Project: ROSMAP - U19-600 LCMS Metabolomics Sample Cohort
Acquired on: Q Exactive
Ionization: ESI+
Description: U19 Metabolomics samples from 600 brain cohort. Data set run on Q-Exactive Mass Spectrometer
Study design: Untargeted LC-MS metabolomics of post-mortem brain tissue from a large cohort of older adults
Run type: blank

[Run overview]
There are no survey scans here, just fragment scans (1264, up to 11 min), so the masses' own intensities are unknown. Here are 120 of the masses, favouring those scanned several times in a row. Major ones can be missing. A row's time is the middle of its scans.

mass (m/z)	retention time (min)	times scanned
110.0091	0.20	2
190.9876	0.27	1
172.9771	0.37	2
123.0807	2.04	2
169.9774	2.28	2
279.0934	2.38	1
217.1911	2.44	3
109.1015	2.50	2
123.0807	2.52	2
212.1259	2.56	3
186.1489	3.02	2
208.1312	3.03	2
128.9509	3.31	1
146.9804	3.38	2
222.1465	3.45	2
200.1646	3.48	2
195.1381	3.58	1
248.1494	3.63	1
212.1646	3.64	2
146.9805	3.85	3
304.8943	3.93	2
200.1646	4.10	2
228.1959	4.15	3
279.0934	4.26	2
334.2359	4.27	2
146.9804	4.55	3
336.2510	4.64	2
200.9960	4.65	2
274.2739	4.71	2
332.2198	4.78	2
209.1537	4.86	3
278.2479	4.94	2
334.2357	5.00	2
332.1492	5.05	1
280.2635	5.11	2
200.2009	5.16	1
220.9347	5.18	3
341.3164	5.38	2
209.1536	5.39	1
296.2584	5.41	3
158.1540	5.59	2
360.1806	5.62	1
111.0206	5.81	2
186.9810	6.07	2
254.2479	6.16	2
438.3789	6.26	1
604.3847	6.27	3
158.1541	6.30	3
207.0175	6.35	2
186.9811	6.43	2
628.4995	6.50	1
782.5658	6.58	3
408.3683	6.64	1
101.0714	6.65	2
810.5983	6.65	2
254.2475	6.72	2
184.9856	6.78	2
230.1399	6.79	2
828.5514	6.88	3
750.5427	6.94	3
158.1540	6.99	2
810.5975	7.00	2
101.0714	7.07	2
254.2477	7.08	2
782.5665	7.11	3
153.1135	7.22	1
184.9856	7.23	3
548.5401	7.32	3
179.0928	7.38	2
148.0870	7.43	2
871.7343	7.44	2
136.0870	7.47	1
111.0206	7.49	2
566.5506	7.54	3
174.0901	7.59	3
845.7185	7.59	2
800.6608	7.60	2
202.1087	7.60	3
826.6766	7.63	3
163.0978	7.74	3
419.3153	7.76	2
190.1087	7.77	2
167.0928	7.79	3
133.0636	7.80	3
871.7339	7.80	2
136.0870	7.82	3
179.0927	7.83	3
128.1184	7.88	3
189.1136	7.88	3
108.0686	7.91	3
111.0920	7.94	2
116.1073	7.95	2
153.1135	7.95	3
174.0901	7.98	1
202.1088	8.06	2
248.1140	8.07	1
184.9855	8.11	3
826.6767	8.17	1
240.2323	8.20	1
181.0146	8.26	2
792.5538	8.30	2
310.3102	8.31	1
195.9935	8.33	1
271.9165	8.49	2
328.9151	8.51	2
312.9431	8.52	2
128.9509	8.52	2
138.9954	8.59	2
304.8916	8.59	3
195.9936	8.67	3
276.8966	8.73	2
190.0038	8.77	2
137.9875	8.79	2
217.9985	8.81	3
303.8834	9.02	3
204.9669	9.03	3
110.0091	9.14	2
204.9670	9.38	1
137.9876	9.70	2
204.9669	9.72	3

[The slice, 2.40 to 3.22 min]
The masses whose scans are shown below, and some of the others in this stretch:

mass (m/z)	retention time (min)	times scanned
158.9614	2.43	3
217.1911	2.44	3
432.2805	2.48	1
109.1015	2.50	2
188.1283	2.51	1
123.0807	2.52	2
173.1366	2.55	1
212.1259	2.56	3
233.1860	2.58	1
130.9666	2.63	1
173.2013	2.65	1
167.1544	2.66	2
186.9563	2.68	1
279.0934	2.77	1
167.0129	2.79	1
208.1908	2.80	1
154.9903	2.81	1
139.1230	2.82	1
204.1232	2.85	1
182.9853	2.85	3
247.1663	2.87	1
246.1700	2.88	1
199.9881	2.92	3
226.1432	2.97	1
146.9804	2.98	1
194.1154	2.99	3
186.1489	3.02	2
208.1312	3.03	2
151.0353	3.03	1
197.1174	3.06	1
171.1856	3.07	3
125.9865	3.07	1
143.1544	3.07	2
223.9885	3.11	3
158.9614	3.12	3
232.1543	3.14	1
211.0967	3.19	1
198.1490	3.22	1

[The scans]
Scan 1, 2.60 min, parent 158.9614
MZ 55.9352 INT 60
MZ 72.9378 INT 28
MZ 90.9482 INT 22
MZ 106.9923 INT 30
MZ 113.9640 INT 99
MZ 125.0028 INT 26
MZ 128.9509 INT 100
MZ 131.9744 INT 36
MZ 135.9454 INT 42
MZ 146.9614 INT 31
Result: Reads as salt cluster ion.

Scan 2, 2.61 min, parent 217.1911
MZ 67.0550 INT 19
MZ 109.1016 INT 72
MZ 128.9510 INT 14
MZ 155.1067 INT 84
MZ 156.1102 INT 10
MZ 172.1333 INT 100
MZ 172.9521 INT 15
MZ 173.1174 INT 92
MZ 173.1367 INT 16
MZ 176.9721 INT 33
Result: Ion formula probably C11H25N2O2+. This ion alone may not settle the call. Much of the strong signal is not assigned to this ion.

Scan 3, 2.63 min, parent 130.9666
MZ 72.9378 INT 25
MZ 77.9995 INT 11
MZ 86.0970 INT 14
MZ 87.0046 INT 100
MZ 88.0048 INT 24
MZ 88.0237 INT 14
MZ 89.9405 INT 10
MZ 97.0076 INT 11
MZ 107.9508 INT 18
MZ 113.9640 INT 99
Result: Probably not a sample metabolite as such: iron adduct ion, FeC2H5NO2+. A better scan would help confirm this.

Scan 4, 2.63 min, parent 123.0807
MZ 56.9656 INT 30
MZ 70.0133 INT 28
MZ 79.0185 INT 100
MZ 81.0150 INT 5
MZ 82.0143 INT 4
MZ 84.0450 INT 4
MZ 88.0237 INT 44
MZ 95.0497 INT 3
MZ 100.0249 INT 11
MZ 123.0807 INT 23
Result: Ion C8H11O+, likely [M+H]+ of C8H10O; structure open.

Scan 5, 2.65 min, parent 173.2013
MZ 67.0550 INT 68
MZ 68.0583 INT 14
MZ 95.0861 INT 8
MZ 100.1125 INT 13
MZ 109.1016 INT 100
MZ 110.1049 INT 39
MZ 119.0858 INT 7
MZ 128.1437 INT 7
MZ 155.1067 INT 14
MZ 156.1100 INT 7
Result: Ion formula probably C10H25N2+. This spectrum alone may not be enough to confirm it. Much of the strong signal is not assigned to this ion.

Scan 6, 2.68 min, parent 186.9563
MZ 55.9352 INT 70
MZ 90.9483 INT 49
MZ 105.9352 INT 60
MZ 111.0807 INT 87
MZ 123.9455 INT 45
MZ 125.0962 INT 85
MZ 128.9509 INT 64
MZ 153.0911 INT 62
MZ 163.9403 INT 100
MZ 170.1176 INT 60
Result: Reads as inorganic or metal-containing ion.

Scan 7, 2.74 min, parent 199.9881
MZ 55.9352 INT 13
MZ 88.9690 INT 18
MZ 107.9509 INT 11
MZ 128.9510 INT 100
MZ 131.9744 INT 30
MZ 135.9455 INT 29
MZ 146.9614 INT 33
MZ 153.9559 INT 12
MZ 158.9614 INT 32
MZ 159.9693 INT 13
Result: Reads as inorganic or metal-containing ion.

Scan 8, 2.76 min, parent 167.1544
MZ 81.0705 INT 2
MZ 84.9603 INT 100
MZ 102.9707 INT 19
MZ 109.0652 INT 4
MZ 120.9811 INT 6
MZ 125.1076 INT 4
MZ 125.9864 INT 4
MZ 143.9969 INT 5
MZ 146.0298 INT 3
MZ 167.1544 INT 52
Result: Ion formula probably C10H19N2+. This spectrum alone may not be enough to confirm it. Much of the strong signal is not assigned to this ion.

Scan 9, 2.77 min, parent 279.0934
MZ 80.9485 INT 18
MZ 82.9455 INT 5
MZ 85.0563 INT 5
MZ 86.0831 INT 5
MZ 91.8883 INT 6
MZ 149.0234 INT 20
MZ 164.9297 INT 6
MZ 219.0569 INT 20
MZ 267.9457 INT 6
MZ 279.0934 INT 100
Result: Ion formula C18H16OP+; adduct and structure open. A better scan would help confirm this.

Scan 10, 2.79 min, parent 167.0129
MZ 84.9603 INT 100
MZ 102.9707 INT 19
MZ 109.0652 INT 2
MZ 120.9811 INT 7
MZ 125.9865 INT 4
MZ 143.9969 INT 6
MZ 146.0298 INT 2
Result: Reads as inorganic or metal-containing ion.

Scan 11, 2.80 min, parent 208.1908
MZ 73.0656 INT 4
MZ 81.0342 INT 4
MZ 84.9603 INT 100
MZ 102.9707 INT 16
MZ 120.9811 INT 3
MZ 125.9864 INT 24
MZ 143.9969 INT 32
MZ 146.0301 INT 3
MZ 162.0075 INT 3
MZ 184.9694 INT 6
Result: Ion formula C10H26NO3+; adduct and structure open. This ion alone may not settle the call. Much of the strong signal is not assigned to this ion.

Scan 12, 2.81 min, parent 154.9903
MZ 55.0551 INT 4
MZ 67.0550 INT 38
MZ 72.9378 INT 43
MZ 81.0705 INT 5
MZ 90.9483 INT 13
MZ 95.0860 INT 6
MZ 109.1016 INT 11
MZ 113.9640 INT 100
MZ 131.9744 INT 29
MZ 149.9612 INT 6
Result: Probably not a sample metabolite as such: iron adduct ion, FeC4H7N2O+.

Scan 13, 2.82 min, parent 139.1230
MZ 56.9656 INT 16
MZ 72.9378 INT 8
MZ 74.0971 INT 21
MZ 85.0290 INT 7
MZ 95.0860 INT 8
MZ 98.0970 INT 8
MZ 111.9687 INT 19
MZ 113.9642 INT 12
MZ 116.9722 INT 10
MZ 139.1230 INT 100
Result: Ion formula probably C8H15N2+. This spectrum alone may not be enough to confirm it.

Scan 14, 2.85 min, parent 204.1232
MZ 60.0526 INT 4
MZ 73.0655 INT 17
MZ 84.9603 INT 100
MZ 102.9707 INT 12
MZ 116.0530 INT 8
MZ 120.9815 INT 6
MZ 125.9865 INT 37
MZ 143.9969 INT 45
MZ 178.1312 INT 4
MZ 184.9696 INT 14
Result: Ion formula probably C9H18NO4+. This ion alone may not settle the call. Much of the strong signal is not assigned to this ion.

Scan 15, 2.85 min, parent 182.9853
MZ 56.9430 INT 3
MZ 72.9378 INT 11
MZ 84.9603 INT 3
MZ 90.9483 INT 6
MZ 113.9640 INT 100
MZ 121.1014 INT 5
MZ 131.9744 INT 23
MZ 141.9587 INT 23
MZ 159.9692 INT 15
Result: Reads as inorganic or metal-containing ion.

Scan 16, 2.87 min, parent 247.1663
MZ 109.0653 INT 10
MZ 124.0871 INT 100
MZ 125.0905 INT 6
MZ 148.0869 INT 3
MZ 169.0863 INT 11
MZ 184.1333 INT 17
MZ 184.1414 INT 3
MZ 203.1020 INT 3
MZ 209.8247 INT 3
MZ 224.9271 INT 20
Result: Ion formula probably C12H19N6+. A better scan would help confirm this.
Assigned peaks:
  124.0871 C6H10N3+ (C6H9N3 lost)

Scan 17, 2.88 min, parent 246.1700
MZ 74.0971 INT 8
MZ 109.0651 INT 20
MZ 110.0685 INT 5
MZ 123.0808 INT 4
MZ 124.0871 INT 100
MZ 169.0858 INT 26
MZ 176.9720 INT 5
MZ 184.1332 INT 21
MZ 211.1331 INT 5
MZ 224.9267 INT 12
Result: Ion formula probably C12H24NO4+.

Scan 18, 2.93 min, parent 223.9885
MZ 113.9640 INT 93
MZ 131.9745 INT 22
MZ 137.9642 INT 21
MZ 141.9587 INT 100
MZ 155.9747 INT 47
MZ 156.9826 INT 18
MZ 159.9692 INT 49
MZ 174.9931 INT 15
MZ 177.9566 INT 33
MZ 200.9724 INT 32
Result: Reads as inorganic or metal-containing ion.

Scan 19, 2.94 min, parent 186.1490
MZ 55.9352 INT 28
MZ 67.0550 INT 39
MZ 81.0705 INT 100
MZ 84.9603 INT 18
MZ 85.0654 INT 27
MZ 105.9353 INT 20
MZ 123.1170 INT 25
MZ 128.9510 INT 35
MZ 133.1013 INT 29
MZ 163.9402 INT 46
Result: Ion C10H20NO2+, likely [M+NH4]+ of C10H16O2; structure open.
Assigned peaks:
  133.1013 C10H13+ (2 H2O + NH3 lost)
  123.1170 C9H15+ (CH5NO2 lost)
  85.0654 C5H9O+ (C5H11NO lost)
  81.0705 C6H9+ (C4H11NO2 lost)
  67.0550 C5H7+ (C5H13NO2 lost)

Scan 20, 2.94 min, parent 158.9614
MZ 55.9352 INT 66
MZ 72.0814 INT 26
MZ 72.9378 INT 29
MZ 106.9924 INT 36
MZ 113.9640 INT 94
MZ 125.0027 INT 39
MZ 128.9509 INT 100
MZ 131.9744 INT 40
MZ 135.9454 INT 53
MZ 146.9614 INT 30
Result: Reads as salt cluster ion.

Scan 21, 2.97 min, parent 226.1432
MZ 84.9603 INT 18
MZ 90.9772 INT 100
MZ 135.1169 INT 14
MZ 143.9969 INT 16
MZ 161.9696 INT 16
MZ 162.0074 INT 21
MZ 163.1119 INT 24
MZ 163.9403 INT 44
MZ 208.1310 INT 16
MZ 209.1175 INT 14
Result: Mass differences fit NH3 to 209.1175. Small ions: 163.1119 C11H15O+, 135.1169 C10H15+.

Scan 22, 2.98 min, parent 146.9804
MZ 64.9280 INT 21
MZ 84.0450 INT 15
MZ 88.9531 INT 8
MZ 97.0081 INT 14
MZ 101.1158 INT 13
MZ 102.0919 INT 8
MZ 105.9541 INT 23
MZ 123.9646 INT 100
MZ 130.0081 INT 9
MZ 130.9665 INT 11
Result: Reads as inorganic or metal-containing ion.

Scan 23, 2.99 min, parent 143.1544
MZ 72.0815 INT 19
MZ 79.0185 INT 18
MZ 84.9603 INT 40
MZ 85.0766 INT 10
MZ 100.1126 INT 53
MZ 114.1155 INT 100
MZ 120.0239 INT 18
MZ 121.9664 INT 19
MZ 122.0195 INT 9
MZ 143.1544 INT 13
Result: Ion C8H19N2+, likely [M+H]+ of C8H18N2; structure open.
Assigned peaks:
  143.1544 precursor
  100.1126 C6H14N+ (C2H5N lost)
  85.0766 C4H9N2+ (C4H10 lost)
  72.0815 C4H10N+ (C4H9N lost)

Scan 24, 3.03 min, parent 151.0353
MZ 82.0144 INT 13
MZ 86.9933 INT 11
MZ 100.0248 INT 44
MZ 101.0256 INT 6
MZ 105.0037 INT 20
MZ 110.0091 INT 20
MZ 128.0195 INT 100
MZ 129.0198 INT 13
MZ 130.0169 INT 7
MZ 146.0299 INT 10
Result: Probably not a sample metabolite as such: magnesium adduct ion, MgC5H7N2O2+.

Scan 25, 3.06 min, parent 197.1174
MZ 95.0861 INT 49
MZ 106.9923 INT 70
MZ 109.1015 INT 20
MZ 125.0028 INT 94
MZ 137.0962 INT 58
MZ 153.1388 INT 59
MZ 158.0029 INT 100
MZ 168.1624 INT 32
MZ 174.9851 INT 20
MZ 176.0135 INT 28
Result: Ion formula probably C11H17O3+. A better scan would help confirm this. Much of the strong signal is not assigned to this ion.

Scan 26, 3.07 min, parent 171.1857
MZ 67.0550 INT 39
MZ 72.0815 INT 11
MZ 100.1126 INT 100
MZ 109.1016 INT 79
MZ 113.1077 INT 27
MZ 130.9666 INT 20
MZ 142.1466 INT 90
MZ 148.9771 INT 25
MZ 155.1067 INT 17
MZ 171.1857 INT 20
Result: Ion C10H23N2+, likely [M+H]+ of C10H22N2; structure open.
Assigned peaks:
  171.1857 precursor
  113.1077 C6H13N2+ (C4H10 lost)
  100.1126 C6H14N+ (C4H9N lost)
  72.0815 C4H10N+ (C6H13N lost)
  67.0550 C5H7+

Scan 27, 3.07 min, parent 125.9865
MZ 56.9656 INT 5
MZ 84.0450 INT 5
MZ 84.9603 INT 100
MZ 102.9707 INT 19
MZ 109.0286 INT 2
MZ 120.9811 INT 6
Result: Probably not a sample metabolite as such: calcium adduct ion, CaC3H4NO2+.

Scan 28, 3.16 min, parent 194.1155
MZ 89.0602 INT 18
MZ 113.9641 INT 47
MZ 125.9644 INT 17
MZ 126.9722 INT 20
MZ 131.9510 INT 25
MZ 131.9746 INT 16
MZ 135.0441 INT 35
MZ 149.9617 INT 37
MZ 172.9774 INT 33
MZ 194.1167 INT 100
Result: Reads as inorganic or metal-containing ion. A better scan would help confirm this.

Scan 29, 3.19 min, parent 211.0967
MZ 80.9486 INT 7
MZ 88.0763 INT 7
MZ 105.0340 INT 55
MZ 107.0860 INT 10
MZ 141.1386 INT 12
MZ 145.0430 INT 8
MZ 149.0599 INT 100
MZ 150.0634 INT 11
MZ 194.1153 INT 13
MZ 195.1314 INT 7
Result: Ion C11H15O4+, likely [M+H]+ of C11H14O4; structure open.
Structure candidates for C11H14O4 [M+H]+, most likely first:
  0.19 2-(2-Hydroxyethoxy)ethyl benzoate, O=C(OCCOCCO)c1ccccc1
  0.03 2-(methoxymethoxy)ethyl benzoate, COCOCCOC(=O)c1ccccc1
  0.78 none of these
Assigned peaks:
  149.0599 C9H9O2+ (C2H6O2 lost)
  107.0860 C8H11+ (C3H4O4 lost)
  105.0340 C7H5O+ (C4H10O3 lost)

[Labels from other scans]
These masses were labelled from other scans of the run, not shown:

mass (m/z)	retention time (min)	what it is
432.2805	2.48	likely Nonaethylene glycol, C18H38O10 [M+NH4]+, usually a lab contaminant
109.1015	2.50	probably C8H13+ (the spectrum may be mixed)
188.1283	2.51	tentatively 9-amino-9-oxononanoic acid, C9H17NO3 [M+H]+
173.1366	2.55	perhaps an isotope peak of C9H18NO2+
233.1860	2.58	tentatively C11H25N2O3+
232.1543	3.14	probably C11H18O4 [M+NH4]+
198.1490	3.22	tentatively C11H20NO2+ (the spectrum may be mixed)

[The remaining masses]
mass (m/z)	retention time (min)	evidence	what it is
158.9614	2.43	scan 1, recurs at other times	probably a salt cluster ion (perhaps background, or a peak's tail)
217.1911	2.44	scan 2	tentatively C11H25N2O2+ (the spectrum may be mixed)
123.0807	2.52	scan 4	probably C8H10O [M+H]+
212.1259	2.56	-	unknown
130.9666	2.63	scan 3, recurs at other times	probably an iron adduct ion (perhaps background, or a peak's tail)
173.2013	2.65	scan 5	tentatively C10H25N2+ (the spectrum may be mixed)
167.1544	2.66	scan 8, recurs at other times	tentatively C10H19N2+ (the spectrum may be mixed) (perhaps background, or a peak's tail)
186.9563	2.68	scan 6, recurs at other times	probably an inorganic or metal-containing ion (perhaps background, or a peak's tail)
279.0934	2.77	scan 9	probably C18H16OP+
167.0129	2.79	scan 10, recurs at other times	probably an inorganic or metal-containing ion (perhaps background, or a peak's tail)
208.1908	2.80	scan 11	probably C10H26NO3+ (the spectrum may be mixed)
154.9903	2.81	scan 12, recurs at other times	probably an iron adduct ion (perhaps background, or a peak's tail)
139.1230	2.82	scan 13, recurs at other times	tentatively C8H15N2+ (perhaps background, or a peak's tail)
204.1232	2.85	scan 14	tentatively C9H18NO4+ (the spectrum may be mixed)
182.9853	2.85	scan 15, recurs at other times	probably an inorganic or metal-containing ion (perhaps background, or a peak's tail)
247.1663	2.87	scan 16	tentatively C12H19N6+
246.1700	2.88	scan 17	tentatively C12H24NO4+
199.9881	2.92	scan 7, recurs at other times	probably an inorganic or metal-containing ion (perhaps background, or a peak's tail)
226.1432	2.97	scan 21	unknown
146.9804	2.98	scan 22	probably an inorganic or metal-containing ion
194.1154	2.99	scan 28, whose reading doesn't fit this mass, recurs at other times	unknown (perhaps background, or a peak's tail)
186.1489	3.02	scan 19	probably C10H16O2 [M+NH4]+
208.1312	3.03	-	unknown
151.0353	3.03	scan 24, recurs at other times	probably a magnesium adduct ion (perhaps background, or a peak's tail)
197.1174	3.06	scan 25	tentatively C11H17O3+ (the spectrum may be mixed)
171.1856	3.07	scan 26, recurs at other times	probably C10H22N2 [M+H]+ (perhaps background, or a peak's tail)
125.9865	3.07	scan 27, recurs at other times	probably a calcium adduct ion (perhaps background, or a peak's tail)
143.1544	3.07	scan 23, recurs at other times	probably C8H18N2 [M+H]+ (perhaps background, or a peak's tail)
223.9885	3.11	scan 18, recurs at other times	probably an inorganic or metal-containing ion (perhaps background, or a peak's tail)
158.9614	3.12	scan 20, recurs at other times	probably a salt cluster ion (perhaps background, or a peak's tail)
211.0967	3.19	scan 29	probably C11H14O4 [M+H]+